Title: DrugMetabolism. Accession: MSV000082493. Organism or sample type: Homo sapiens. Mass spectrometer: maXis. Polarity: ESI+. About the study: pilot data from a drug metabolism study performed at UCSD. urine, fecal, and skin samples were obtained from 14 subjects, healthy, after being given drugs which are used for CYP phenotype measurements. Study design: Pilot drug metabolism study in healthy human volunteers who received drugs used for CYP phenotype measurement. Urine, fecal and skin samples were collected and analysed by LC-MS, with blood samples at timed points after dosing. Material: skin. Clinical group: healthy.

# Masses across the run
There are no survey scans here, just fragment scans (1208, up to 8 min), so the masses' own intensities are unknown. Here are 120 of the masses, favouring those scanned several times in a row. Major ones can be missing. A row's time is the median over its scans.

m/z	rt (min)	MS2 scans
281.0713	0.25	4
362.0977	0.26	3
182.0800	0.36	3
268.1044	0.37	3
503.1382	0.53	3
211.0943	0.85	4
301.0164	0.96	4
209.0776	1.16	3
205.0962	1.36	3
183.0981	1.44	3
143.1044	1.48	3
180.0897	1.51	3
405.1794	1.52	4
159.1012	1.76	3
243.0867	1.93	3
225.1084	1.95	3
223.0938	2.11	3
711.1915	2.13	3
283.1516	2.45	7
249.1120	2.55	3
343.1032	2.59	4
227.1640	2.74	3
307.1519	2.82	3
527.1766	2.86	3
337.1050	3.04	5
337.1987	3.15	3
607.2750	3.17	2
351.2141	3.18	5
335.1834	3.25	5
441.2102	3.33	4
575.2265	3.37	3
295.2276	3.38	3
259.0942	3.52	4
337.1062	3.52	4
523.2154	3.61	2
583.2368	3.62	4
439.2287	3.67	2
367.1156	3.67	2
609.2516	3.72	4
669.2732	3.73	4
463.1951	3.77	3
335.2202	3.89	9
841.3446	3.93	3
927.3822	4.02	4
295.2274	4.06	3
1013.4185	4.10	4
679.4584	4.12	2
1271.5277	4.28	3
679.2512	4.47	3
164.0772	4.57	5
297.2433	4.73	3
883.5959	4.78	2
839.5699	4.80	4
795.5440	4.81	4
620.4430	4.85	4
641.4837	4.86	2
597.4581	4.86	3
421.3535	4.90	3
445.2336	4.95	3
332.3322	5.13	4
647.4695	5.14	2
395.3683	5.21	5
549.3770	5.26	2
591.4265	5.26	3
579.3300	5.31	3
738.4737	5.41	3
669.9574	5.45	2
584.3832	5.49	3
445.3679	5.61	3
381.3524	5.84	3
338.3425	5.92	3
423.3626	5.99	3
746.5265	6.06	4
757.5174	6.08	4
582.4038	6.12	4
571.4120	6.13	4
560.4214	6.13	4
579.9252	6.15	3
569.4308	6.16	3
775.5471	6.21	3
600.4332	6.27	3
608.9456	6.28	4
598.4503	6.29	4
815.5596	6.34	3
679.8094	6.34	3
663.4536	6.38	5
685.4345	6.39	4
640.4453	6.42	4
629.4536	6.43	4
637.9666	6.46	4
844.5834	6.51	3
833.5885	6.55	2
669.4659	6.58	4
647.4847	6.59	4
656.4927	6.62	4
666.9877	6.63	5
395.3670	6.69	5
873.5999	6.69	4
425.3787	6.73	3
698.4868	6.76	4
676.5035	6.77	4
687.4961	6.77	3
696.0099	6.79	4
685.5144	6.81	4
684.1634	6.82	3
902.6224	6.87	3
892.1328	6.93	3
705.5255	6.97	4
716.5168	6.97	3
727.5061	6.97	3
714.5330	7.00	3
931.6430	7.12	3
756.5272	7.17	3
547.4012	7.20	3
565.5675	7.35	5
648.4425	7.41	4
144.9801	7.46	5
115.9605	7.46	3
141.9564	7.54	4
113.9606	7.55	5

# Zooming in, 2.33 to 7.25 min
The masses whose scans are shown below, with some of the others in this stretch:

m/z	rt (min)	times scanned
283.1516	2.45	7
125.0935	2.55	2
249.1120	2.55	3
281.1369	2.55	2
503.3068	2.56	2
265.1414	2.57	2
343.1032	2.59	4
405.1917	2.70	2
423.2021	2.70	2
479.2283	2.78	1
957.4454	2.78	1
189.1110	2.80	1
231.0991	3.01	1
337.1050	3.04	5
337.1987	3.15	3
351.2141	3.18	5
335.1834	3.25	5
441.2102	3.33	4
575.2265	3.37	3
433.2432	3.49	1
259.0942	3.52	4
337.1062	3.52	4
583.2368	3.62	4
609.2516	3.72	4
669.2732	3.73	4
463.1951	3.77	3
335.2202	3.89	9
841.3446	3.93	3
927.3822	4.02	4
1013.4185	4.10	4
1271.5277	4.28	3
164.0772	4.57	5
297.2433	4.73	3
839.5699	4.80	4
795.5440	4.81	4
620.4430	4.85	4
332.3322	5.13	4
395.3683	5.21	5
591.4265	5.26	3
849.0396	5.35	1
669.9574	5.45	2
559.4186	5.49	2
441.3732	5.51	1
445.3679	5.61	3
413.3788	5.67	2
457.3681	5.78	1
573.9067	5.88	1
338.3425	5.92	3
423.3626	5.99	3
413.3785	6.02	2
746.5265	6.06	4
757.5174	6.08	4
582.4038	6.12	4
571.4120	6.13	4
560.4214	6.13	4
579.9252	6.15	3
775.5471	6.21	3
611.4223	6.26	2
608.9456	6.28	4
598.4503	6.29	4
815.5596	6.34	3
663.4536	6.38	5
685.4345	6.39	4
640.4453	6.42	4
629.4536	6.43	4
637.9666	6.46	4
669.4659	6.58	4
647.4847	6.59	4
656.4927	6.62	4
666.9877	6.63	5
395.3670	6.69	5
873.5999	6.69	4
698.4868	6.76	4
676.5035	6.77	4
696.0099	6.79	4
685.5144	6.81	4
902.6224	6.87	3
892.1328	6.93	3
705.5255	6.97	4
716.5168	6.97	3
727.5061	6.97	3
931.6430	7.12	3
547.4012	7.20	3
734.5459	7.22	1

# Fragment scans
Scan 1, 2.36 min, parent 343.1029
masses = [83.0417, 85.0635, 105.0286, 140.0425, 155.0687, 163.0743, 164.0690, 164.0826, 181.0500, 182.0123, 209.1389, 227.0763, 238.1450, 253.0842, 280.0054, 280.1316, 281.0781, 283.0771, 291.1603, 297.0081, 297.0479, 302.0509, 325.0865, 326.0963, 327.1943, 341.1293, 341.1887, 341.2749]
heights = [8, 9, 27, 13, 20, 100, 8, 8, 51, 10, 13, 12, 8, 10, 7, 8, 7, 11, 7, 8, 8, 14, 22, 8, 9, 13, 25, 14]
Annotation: C15H19O9+; most likely C15H20O10 as [M+H-H2O]+. No structure assigned. This scan alone may not settle the call.
Annotated peaks:
85.0635: C5H9O+
155.0687: C8H11O3+
163.0743: C10H11O2+
181.0500: C9H9O4+
227.0763: C7H15O8+
283.0771: C13H15O7+
Chance of each structure for C15H20O10 [M+H-H2O]+:
COc1cc(C(=O)OCC2OC(O)C(O)C(O)C2O)cc(OC)c1O: 0.42
Benzoic acid + 1O, 2MeO, O-Hex, COc1cc(C(=O)OC2OC(CO)C(O)C(O)C2O)cc(OC)c1O: 0.08
COc1cc(C(=O)OC2C(O)OC(CO)C(O)C2O)cc(OC)c1O: 0.04
COc1cc(C(=O)OCC(O)C(O)C(O)C(O)C=O)cc(OC)c1O (in silico): 0.03
other: 0.43

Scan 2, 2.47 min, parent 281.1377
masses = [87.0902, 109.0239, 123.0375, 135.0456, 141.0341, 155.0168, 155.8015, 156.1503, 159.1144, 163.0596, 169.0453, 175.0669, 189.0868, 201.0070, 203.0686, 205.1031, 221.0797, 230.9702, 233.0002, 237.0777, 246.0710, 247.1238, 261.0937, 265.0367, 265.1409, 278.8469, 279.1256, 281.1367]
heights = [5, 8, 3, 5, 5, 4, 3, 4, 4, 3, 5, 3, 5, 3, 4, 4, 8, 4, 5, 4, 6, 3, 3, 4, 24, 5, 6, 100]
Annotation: Best ion formula, uncertain: C15H21O5+. This scan alone may not settle the call.

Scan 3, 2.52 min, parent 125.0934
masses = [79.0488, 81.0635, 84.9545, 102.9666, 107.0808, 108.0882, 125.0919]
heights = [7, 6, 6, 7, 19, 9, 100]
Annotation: Best ion formula, uncertain: C6H14NaO+. This scan alone may not settle the call.

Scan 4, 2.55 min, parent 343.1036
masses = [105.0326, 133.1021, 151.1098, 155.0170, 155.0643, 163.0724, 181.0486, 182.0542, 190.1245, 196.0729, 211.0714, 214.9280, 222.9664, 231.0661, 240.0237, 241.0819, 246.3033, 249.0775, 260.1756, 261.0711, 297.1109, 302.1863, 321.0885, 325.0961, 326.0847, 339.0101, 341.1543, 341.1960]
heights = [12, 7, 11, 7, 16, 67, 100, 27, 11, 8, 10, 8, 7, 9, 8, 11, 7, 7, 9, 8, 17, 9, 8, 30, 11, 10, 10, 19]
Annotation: Ion formula C15H19O9+; adduct and structure open. This scan alone may not settle the call. Much of the strong signal is not assigned to this ion.

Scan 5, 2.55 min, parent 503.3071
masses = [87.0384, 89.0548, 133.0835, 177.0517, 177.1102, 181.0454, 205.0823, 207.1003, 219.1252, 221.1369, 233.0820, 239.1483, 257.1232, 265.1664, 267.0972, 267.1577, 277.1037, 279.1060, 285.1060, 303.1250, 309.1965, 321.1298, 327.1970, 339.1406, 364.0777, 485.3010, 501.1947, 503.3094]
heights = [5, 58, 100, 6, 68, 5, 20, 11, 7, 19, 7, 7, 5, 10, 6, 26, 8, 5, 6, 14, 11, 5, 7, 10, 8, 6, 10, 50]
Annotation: Ion formula C22H47O12+; adduct and structure open.

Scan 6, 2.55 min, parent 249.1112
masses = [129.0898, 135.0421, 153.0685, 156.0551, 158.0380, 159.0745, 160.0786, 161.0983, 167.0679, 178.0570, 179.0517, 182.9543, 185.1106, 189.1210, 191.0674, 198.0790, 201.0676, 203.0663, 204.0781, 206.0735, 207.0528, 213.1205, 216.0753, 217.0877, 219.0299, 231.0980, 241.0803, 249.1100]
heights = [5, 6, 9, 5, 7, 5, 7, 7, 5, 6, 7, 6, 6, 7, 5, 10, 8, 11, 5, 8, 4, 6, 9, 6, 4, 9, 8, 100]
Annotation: Ion formula C14H17O4+; adduct and structure open. This scan alone may not settle the call.

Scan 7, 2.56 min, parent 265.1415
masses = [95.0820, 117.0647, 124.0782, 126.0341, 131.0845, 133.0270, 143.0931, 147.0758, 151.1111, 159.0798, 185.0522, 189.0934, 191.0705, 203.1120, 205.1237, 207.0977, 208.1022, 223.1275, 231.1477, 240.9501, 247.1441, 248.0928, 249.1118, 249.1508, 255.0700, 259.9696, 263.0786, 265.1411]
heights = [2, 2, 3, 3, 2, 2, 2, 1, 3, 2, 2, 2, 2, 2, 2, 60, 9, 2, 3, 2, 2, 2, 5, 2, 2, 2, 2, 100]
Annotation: Best ion formula, uncertain: C15H21O4+. This scan alone may not settle the call.

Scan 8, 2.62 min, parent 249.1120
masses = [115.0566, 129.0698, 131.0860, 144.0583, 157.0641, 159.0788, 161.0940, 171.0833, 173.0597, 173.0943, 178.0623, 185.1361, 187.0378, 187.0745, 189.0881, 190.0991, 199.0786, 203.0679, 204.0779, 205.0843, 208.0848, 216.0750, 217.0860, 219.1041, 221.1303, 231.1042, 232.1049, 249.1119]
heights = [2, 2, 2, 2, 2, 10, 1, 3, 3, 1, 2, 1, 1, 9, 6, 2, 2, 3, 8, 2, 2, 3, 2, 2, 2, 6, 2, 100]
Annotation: Ion formula C14H17O4+; adduct and structure open.
Annotated peaks:
129.0698: C10H9+
131.0860: C10H11+
157.0641: C11H9O+
159.0788: C11H11O+
161.0940: C11H13O+
173.0597: C11H9O2+
173.0943: C12H13O+
187.0378: C11H7O3+
187.0745: C12H11O2+
203.0679: C12H11O3+
205.0843: C12H13O3+
217.0860: C13H13O3+
249.1119: precursor

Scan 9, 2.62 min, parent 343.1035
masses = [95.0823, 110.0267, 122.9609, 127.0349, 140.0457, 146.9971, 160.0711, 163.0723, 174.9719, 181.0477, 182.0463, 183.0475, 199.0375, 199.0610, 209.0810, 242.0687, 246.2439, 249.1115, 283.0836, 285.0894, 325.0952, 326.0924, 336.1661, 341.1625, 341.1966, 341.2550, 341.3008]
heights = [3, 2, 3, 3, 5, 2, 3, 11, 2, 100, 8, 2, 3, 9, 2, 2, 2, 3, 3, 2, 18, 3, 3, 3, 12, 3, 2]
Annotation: Tentatively COc1cc(C(=O)OCC2OC(O)C(O)C(O)C2O)cc(OC)c1O or a related isomer (C15H20O10, [M+H-H2O]+). This scan alone may not settle the call.
Annotated peaks:
181.0477: C9H9O4+
199.0610: C9H11O5+
Chance of each structure for C15H20O10 [M+H-H2O]+:
COc1cc(C(=O)OCC2OC(O)C(O)C(O)C2O)cc(OC)c1O: 0.34
Benzoic acid + 1O, 2MeO, O-Hex, COc1cc(C(=O)OC2OC(CO)C(O)C(O)C2O)cc(OC)c1O: 0.05
other: 0.61

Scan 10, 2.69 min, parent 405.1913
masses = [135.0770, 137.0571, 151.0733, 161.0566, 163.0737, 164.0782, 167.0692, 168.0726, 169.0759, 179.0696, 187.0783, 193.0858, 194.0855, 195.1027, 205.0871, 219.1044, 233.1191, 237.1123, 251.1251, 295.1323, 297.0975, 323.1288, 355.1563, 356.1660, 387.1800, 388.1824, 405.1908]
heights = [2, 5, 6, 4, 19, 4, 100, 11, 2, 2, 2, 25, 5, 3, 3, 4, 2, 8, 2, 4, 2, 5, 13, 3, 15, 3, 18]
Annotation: Ion formula C22H29O7+; adduct and structure open.
Annotated peaks:
151.0733: C9H11O2+
163.0737: C10H11O2+
167.0692: C9H11O3+
193.0858: C11H13O3+
237.1123: C13H17O4+
295.1323: C19H19O3+
323.1288: C20H19O4+
387.1800: C22H27O6+
405.1908: precursor

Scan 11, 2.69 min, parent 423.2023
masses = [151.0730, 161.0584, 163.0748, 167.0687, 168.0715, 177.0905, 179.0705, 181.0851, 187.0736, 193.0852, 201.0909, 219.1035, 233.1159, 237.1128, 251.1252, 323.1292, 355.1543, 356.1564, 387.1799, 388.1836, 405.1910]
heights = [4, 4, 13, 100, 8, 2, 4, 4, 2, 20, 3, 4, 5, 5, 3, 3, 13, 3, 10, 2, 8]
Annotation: Tentatively 5,5'-Dimethoxysecoisolariciresinol, COc1cc(CC(CO)C(CO)Cc2cc(OC)c(O)c(OC)c2)cc(OC)c1O (C22H30O8, [M+H]+).
Annotated peaks:
163.0748: C10H11O2+
167.0687: C9H11O3+
193.0852: C11H13O3+
233.1159: C14H17O3+
237.1128: C13H17O4+
355.1543: C21H23O5+
387.1799: C22H27O6+
405.1910: C22H29O7+
Chance of each structure for C22H30O8 [M+H]+:
5,5'-Dimethoxysecoisolariciresinol, COc1cc(CC(CO)C(CO)Cc2cc(OC)c(O)c(OC)c2)cc(OC)c1O: 0.58
other: 0.42

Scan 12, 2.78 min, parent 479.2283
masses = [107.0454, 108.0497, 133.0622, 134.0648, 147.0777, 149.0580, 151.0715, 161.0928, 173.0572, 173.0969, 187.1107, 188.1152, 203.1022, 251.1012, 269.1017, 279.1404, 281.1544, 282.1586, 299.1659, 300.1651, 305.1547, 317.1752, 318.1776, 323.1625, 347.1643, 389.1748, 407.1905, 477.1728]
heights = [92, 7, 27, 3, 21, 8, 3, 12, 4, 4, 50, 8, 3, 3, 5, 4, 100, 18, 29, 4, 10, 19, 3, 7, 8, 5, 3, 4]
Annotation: Tentatively OCC1OC(OC(CCc2ccc(O)cc2)CC(O)CCc2ccc(O)cc2)C(O)C(O)C1O or a related isomer (C25H34O9, [M+H]+).
Annotated peaks:
149.0580: C9H9O2+
187.1107: C13H15O+
269.1017: C13H17O6+
279.1404: C12H23O7+
281.1544: C19H21O2+
317.1752: C19H25O4+
347.1643: C23H23O3+
Chance of each structure for C25H34O9 [M+H]+:
OCC1OC(OC(CCc2ccc(O)cc2)CC(O)CCc2ccc(O)cc2)C(O)C(O)C1O: 0.32
OCC1OC(OC(CCc2ccc(O)cc2)C(O)CCCc2ccc(O)cc2)C(O)C(O)C1O: 0.04
other: 0.64

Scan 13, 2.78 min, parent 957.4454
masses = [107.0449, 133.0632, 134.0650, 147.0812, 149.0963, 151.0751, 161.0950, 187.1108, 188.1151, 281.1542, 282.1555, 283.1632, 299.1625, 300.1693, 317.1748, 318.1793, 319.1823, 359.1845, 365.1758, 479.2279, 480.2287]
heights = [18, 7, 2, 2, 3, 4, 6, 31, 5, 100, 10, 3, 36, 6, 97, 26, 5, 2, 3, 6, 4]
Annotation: Appears at about the same time as scan 12, and together they fit one molecule, C25H34O9, as [M+H]+ there and [2M+H]+ here. So this ion is probably C50H69O18+.
Annotated peaks:
133.0632: C9H9O+
161.0950: C11H13O+
187.1108: C13H15O+
281.1542: C19H21O2+
299.1625: C19H23O3+
317.1748: C19H25O4+

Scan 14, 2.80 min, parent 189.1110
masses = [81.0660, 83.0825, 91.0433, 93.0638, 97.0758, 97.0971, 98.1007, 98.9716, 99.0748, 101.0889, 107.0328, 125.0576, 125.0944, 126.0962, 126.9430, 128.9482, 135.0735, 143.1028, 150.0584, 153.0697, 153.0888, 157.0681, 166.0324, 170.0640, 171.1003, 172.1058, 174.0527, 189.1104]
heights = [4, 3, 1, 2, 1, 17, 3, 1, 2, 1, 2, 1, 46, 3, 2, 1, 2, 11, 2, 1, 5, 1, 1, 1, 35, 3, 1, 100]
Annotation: Level 2: Azelaic acid | C9H16O4 | [M+H]+ | O=C(O)CCCCCCCC(=O)O.
Annotated peaks:
125.0944: C8H13O+
153.0888: C9H13O2+
171.1003: C9H15O3+
189.1104: precursor

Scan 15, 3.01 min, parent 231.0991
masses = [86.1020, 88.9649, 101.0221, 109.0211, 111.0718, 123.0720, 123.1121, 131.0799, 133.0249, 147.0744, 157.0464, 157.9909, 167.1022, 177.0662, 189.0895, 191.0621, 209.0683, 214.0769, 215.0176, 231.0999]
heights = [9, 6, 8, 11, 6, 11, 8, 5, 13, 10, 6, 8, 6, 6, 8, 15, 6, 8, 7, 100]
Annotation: Best ion formula, uncertain: C14H15O3+. This scan alone may not settle the call.

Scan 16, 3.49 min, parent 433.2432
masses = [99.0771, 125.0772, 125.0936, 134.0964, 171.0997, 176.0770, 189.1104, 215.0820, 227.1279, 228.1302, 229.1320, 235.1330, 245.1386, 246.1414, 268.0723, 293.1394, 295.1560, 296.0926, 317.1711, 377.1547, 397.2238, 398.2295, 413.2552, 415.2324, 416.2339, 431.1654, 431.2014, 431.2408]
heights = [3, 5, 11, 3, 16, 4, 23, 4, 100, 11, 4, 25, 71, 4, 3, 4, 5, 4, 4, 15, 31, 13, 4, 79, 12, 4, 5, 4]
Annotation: Best ion formula, uncertain: C21H37O9+.
Annotated peaks:
171.0997: C9H15O3+
189.1104: C9H17O4+
227.1279: C12H19O4+
235.1330: C14H19O3+
245.1386: C12H21O5+
397.2238: C21H33O7+
415.2324: C21H35O8+

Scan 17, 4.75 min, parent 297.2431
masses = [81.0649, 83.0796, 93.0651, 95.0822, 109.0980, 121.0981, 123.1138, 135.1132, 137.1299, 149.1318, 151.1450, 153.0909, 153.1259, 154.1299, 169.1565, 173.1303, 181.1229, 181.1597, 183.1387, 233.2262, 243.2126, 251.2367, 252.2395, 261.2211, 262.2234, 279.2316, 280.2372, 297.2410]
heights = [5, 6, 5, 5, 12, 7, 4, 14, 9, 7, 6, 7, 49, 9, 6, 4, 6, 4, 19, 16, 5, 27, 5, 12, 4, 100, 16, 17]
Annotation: Ion formula C18H33O3+; adduct and structure open.
Annotated peaks:
149.1318: C11H17+
153.0909: C9H13O2+
153.1259: C10H17O+
169.1565: C11H21O+
181.1229: C11H17O2+
183.1387: C11H19O2+
233.2262: C17H29+
251.2367: C17H31O+
261.2211: C18H29O+
279.2316: C18H31O2+
297.2410: precursor

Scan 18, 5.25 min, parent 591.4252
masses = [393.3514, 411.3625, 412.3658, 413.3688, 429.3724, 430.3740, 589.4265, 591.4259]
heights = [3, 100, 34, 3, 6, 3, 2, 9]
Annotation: C35H59O7+; most likely C35H58O7 as [M+H]+. No structure assigned.
Annotated peaks:
411.3625: C29H47O+
429.3724: C29H49O2+
591.4259: precursor
Chance of each structure for C35H58O7 [M+H]+:
CCC(CCC(C)C1CCC2C3C(=O)C=C4CC(OC5OC(CO)C(O)C(O)C5O)CCC4(C)C3CCC12C)C(C)C: 0.47
other: 0.53

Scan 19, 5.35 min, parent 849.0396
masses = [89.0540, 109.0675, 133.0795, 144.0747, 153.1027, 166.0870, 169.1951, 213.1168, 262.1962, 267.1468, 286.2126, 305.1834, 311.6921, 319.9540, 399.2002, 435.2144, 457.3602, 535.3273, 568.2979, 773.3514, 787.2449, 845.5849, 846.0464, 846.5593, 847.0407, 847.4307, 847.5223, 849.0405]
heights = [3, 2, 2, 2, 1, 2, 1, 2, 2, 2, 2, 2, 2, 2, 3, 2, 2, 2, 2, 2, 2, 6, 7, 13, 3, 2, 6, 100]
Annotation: Small ions: 169.1951 C12H25+, 144.0747 C5H10N3O2+.

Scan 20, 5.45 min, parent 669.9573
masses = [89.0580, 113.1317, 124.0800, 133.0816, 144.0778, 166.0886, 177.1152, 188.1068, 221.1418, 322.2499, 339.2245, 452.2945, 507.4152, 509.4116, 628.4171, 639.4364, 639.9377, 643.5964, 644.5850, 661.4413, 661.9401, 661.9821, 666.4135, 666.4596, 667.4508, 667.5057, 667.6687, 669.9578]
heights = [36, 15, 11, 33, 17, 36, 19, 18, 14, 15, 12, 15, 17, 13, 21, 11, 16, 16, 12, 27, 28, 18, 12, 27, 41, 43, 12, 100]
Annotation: Small ions: 113.1317 C8H17+, 89.0580 C4H9O2+.

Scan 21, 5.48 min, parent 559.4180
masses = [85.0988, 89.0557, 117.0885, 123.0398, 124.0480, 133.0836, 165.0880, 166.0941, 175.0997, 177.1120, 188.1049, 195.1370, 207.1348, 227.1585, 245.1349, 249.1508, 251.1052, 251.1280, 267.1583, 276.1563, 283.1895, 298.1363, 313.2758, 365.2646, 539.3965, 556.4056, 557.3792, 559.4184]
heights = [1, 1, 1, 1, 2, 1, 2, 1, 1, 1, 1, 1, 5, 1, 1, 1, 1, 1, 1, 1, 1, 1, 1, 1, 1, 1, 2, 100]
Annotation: C29H60NaO8+; most likely C29H60O8 as [M+Na]+. No structure assigned. This ion alone may not settle the call.
Annotated peaks:
195.1370: C12H19O2+
227.1585: C11H24NaO3+
559.4184: precursor

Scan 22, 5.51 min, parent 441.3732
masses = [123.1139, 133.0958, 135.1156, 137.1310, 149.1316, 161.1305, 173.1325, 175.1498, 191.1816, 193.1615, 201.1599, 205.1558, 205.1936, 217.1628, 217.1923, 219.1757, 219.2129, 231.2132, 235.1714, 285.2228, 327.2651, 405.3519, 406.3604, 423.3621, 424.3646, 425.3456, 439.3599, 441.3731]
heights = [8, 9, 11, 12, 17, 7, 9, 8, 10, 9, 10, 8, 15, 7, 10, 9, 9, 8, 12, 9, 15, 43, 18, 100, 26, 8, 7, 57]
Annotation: Ion formula C30H49O2+; adduct and structure open.
Annotated peaks:
135.1156: C10H15+
137.1310: C10H17+
149.1316: C11H17+
161.1305: C12H17+
173.1325: C13H17+
205.1558: C14H21O+
205.1936: C15H25+
217.1923: C16H25+
219.1757: C15H23O+
285.2228: C20H29O+
327.2651: C23H35O+
405.3519: C30H45+
423.3621: C30H47O+
441.3731: precursor

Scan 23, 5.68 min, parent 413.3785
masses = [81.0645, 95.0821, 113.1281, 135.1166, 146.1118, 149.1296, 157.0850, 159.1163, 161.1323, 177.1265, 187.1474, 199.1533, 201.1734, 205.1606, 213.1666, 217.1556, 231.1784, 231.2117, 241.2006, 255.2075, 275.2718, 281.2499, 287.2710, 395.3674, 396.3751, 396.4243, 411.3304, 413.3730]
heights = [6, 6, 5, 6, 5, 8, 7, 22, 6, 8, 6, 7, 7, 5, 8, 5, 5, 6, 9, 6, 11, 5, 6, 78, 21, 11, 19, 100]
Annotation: Ion formula C29H49O+; adduct and structure open.
Annotated peaks:
135.1166: C10H15+
159.1163: C12H15+
161.1323: C12H17+
177.1265: C12H17O+
187.1474: C14H19+
217.1556: C15H21O+
231.2117: C17H27+
255.2075: C19H27+
275.2718: C20H35+
287.2710: C21H35+
395.3674: C29H47+
413.3730: precursor
Chance of each structure for C29H48O [M+H]+:
24-Methylenelophenol, C=C(CCC(C)C1CCC2C3=CCC4C(C)C(O)CCC4(C)C3CCC21C)C(C)C: 0.25
4,4-dimethyl-5alpha-cholesta-8,24-dien-3beta-ol, CC(C)=CCCC(C)C1CCC2C3=C(CCC21C)C1(C)CCC(O)C(C)(C)C1CC3: 0.07
C=C(C)C(C)CCC(C)C1CCC2(C)C3=C(CCC12C)C1(C)C(O)CCCC1CC3: 0.04
other: 0.64

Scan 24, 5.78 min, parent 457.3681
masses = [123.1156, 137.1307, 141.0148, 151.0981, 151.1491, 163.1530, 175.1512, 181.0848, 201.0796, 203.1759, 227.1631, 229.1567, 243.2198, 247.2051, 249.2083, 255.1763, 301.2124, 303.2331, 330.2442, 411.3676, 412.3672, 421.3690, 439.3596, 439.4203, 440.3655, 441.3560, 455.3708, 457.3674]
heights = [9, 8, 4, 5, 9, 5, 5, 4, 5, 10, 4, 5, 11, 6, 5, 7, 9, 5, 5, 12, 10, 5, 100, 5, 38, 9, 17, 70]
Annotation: Ion formula C30H49O3+; adduct and structure open.
Annotated peaks:
123.1156: C9H15+
137.1307: C10H17+
151.1491: C11H19+
181.0848: C10H13O3+
227.1631: C13H23O3+
229.1567: C16H21O+
247.2051: C17H27O+
301.2124: C20H29O2+
303.2331: C20H31O2+
439.3596: C30H47O2+
457.3674: precursor

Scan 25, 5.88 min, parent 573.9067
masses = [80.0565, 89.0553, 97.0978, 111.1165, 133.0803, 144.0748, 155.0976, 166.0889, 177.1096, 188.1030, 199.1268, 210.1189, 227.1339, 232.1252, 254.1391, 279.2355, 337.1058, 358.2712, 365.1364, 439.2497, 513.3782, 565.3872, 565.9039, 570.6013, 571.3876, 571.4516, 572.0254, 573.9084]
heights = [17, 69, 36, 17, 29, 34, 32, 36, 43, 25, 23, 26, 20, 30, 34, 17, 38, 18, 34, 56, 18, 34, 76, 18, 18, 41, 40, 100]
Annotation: Small ions: 144.0748 C5H10N3O2+, 111.1165 C8H15+.

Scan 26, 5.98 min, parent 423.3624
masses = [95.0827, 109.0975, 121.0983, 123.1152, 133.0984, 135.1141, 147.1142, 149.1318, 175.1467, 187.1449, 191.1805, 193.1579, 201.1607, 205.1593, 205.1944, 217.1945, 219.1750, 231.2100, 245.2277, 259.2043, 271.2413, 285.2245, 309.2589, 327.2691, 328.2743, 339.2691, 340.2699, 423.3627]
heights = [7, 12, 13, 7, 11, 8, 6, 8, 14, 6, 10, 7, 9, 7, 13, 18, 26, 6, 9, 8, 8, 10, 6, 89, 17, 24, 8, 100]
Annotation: Best ion formula, uncertain: C30H47O+.
Annotated peaks:
123.1152: C9H15+
149.1318: C11H17+
175.1467: C13H19+
191.1805: C14H23+
193.1579: C13H21O+
201.1607: C15H21+
205.1593: C14H21O+
205.1944: C15H25+
217.1945: C16H25+
219.1750: C15H23O+
231.2100: C17H27+
245.2277: C18H29+
259.2043: C18H27O+
271.2413: C20H31+
309.2589: C23H33+
327.2691: C23H35O+
339.2691: C24H35O+
423.3627: precursor

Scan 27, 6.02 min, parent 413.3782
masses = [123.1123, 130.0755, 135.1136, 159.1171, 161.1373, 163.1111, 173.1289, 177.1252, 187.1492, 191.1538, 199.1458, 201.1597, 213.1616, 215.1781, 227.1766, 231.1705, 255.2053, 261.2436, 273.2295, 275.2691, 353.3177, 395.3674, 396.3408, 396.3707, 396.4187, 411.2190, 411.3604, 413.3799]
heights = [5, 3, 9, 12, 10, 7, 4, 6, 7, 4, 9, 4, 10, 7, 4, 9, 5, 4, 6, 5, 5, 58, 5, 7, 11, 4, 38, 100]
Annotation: Ion formula C29H49O+; adduct and structure open.
Annotated peaks:
159.1171: C12H15+
163.1111: C11H15O+
177.1252: C12H17O+
187.1492: C14H19+
199.1458: C15H19+
213.1616: C16H21+
215.1781: C16H23+
227.1766: C17H23+
353.3177: C26H41+
395.3674: C29H47+
413.3799: precursor

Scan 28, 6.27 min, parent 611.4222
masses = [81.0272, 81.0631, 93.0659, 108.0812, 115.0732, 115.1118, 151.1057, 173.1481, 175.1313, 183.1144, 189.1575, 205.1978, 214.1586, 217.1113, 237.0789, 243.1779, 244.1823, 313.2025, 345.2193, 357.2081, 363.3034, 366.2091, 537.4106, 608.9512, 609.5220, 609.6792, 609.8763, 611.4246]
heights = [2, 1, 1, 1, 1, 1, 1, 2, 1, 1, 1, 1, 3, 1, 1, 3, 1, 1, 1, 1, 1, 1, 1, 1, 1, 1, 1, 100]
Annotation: Small ions: 151.1057 C5H15N2O3+, 108.0812 C7H10N+.

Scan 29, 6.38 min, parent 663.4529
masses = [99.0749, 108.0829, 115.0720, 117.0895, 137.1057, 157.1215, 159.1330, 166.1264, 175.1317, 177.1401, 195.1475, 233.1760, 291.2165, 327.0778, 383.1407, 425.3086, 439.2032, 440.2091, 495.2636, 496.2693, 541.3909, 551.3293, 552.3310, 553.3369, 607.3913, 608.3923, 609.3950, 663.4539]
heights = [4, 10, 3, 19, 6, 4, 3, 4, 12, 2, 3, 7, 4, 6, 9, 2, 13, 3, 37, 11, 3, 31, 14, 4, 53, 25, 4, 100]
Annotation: Tentative: Tris(2,4-di-tert-butylphenyl)phosphate (C42H63O4P, [M+H]+), CC(C)(C)c1ccc(OP(=O)(Oc2ccc(C(C)(C)C)cc2C(C)(C)C)Oc2ccc(C(C)(C)C)cc2C(C)(C)C)c(C(C)(C)C)c1, or a close isomer.
Annotated peaks:
383.1407: C22H24O4P+
439.2032: C26H32O4P+
495.2636: C30H40O4P+
551.3293: C34H48O4P+
607.3913: C38H56O4P+
663.4539: precursor

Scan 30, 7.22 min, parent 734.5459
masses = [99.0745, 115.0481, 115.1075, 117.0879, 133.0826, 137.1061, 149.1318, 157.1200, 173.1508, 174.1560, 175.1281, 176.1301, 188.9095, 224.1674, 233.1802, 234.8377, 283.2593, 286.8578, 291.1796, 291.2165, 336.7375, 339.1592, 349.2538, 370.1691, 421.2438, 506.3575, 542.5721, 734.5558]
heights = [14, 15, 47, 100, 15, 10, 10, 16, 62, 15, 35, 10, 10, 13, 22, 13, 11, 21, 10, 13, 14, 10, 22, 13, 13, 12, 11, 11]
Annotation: Small ions: 115.0481 C4H7N2O2+.

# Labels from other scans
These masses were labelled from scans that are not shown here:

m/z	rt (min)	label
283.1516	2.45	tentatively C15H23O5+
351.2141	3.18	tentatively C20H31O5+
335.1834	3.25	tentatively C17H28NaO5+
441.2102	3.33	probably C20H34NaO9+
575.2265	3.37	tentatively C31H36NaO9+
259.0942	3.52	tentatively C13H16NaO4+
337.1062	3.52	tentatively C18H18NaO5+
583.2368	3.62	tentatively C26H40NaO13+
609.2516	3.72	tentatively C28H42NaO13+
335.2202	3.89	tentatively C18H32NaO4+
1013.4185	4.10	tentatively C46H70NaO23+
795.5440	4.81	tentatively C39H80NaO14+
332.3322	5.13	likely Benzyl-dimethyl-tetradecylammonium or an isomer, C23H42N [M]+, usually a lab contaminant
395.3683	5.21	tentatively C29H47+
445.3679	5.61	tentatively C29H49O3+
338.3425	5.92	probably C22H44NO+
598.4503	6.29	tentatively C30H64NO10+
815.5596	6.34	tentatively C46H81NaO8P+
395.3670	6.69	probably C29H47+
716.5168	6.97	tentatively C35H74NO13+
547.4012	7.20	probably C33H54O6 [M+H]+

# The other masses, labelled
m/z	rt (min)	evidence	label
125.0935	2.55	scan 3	tentatively C6H14NaO+
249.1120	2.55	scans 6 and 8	probably C14H17O4+
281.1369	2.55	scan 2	tentatively C15H21O5+
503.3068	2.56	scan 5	probably C22H47O12+, in a PEG-type series, so probably a contaminant
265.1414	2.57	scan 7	tentatively C15H21O4+
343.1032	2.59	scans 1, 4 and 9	tentatively COc1cc(C(=O)OCC2OC(O)C(O)C(O)C2O)cc(OC)c1O or an isomer, C15H20O10 [M+H-H2O]+
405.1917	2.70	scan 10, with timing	probably [M+H-H2O]+ of the molecule that gives 423.2021 (tentatively 5,5'-Dimethoxysecoisolariciresinol)
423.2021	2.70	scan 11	tentatively 5,5'-Dimethoxysecoisolariciresinol, C22H30O8 [M+H]+
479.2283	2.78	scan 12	tentatively OCC1OC(OC(CCc2ccc(O)cc2)CC(O)CCc2ccc(O)cc2)C(O)C(O)C1O or an isomer, C25H34O9 [M+H]+
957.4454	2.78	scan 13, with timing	probably [2M+H]+ of the molecule that gives 479.2283 (C25H34O9)
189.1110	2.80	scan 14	putatively Azelaic acid, C9H16O4 [M+H]+
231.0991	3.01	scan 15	tentatively C14H15O3+
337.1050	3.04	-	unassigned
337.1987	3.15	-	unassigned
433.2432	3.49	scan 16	tentatively C21H37O9+
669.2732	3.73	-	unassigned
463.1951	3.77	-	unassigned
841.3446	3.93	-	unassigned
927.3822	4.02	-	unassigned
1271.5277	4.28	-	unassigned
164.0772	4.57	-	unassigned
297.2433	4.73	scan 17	C18H33O3+
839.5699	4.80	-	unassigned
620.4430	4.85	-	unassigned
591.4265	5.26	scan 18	probably C35H58O7 [M+H]+
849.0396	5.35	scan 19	unassigned
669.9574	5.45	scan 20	unassigned
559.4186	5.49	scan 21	probably C29H60O8 [M+Na]+
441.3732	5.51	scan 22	C30H49O2+
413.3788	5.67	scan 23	C29H49O+
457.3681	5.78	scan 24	C30H49O3+
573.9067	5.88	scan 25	unassigned
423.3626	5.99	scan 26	tentatively C30H47O+
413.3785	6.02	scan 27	C29H49O+
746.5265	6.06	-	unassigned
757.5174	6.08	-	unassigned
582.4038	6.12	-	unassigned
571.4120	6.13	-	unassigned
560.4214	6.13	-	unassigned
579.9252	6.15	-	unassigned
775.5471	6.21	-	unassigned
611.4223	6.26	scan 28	unassigned
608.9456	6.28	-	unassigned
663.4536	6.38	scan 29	tentatively Tris(2,4-di-tert-butylphenyl)phosphate or an isomer, C42H63O4P [M+H]+, usually a lab contaminant
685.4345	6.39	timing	probably [M+Na]+ of the molecule that gives 663.4536 (tentatively Tris(2,4-di-tert-butylphenyl)phosphate or an isomer), usually a lab contaminant
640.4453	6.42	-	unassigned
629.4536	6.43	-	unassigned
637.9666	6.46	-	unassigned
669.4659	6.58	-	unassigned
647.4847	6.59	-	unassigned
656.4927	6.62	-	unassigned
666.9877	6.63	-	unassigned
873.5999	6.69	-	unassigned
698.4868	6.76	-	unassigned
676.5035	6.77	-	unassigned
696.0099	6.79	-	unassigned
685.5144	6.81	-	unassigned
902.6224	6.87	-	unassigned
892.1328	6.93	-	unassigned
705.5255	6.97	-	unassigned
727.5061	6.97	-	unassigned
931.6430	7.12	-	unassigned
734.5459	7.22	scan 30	unassigned

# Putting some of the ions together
- At 2.70 min, 2 masses probably come from one molecule, tentatively 5,5'-Dimethoxysecoisolariciresinol (C22H30O8): 423.2021 [M+H]+ and 405.1917 [M+H-H2O]+.
- At 2.78 min, 2 masses probably come from one molecule, tentatively OCC1OC(OC(CCc2ccc(O)cc2)CC(O)CCc2ccc(O)cc2)C(O)C(O)C1O or an isomer (C25H34O9): 479.2283 [M+H]+ and 957.4454 [2M+H]+.
- At 6.38 min, 2 masses probably come from one molecule, tentatively Tris(2,4-di-tert-butylphenyl)phosphate or an isomer (C42H63O4P), usually a lab contaminant: 663.4536 [M+H]+ and 685.4345 [M+Na]+.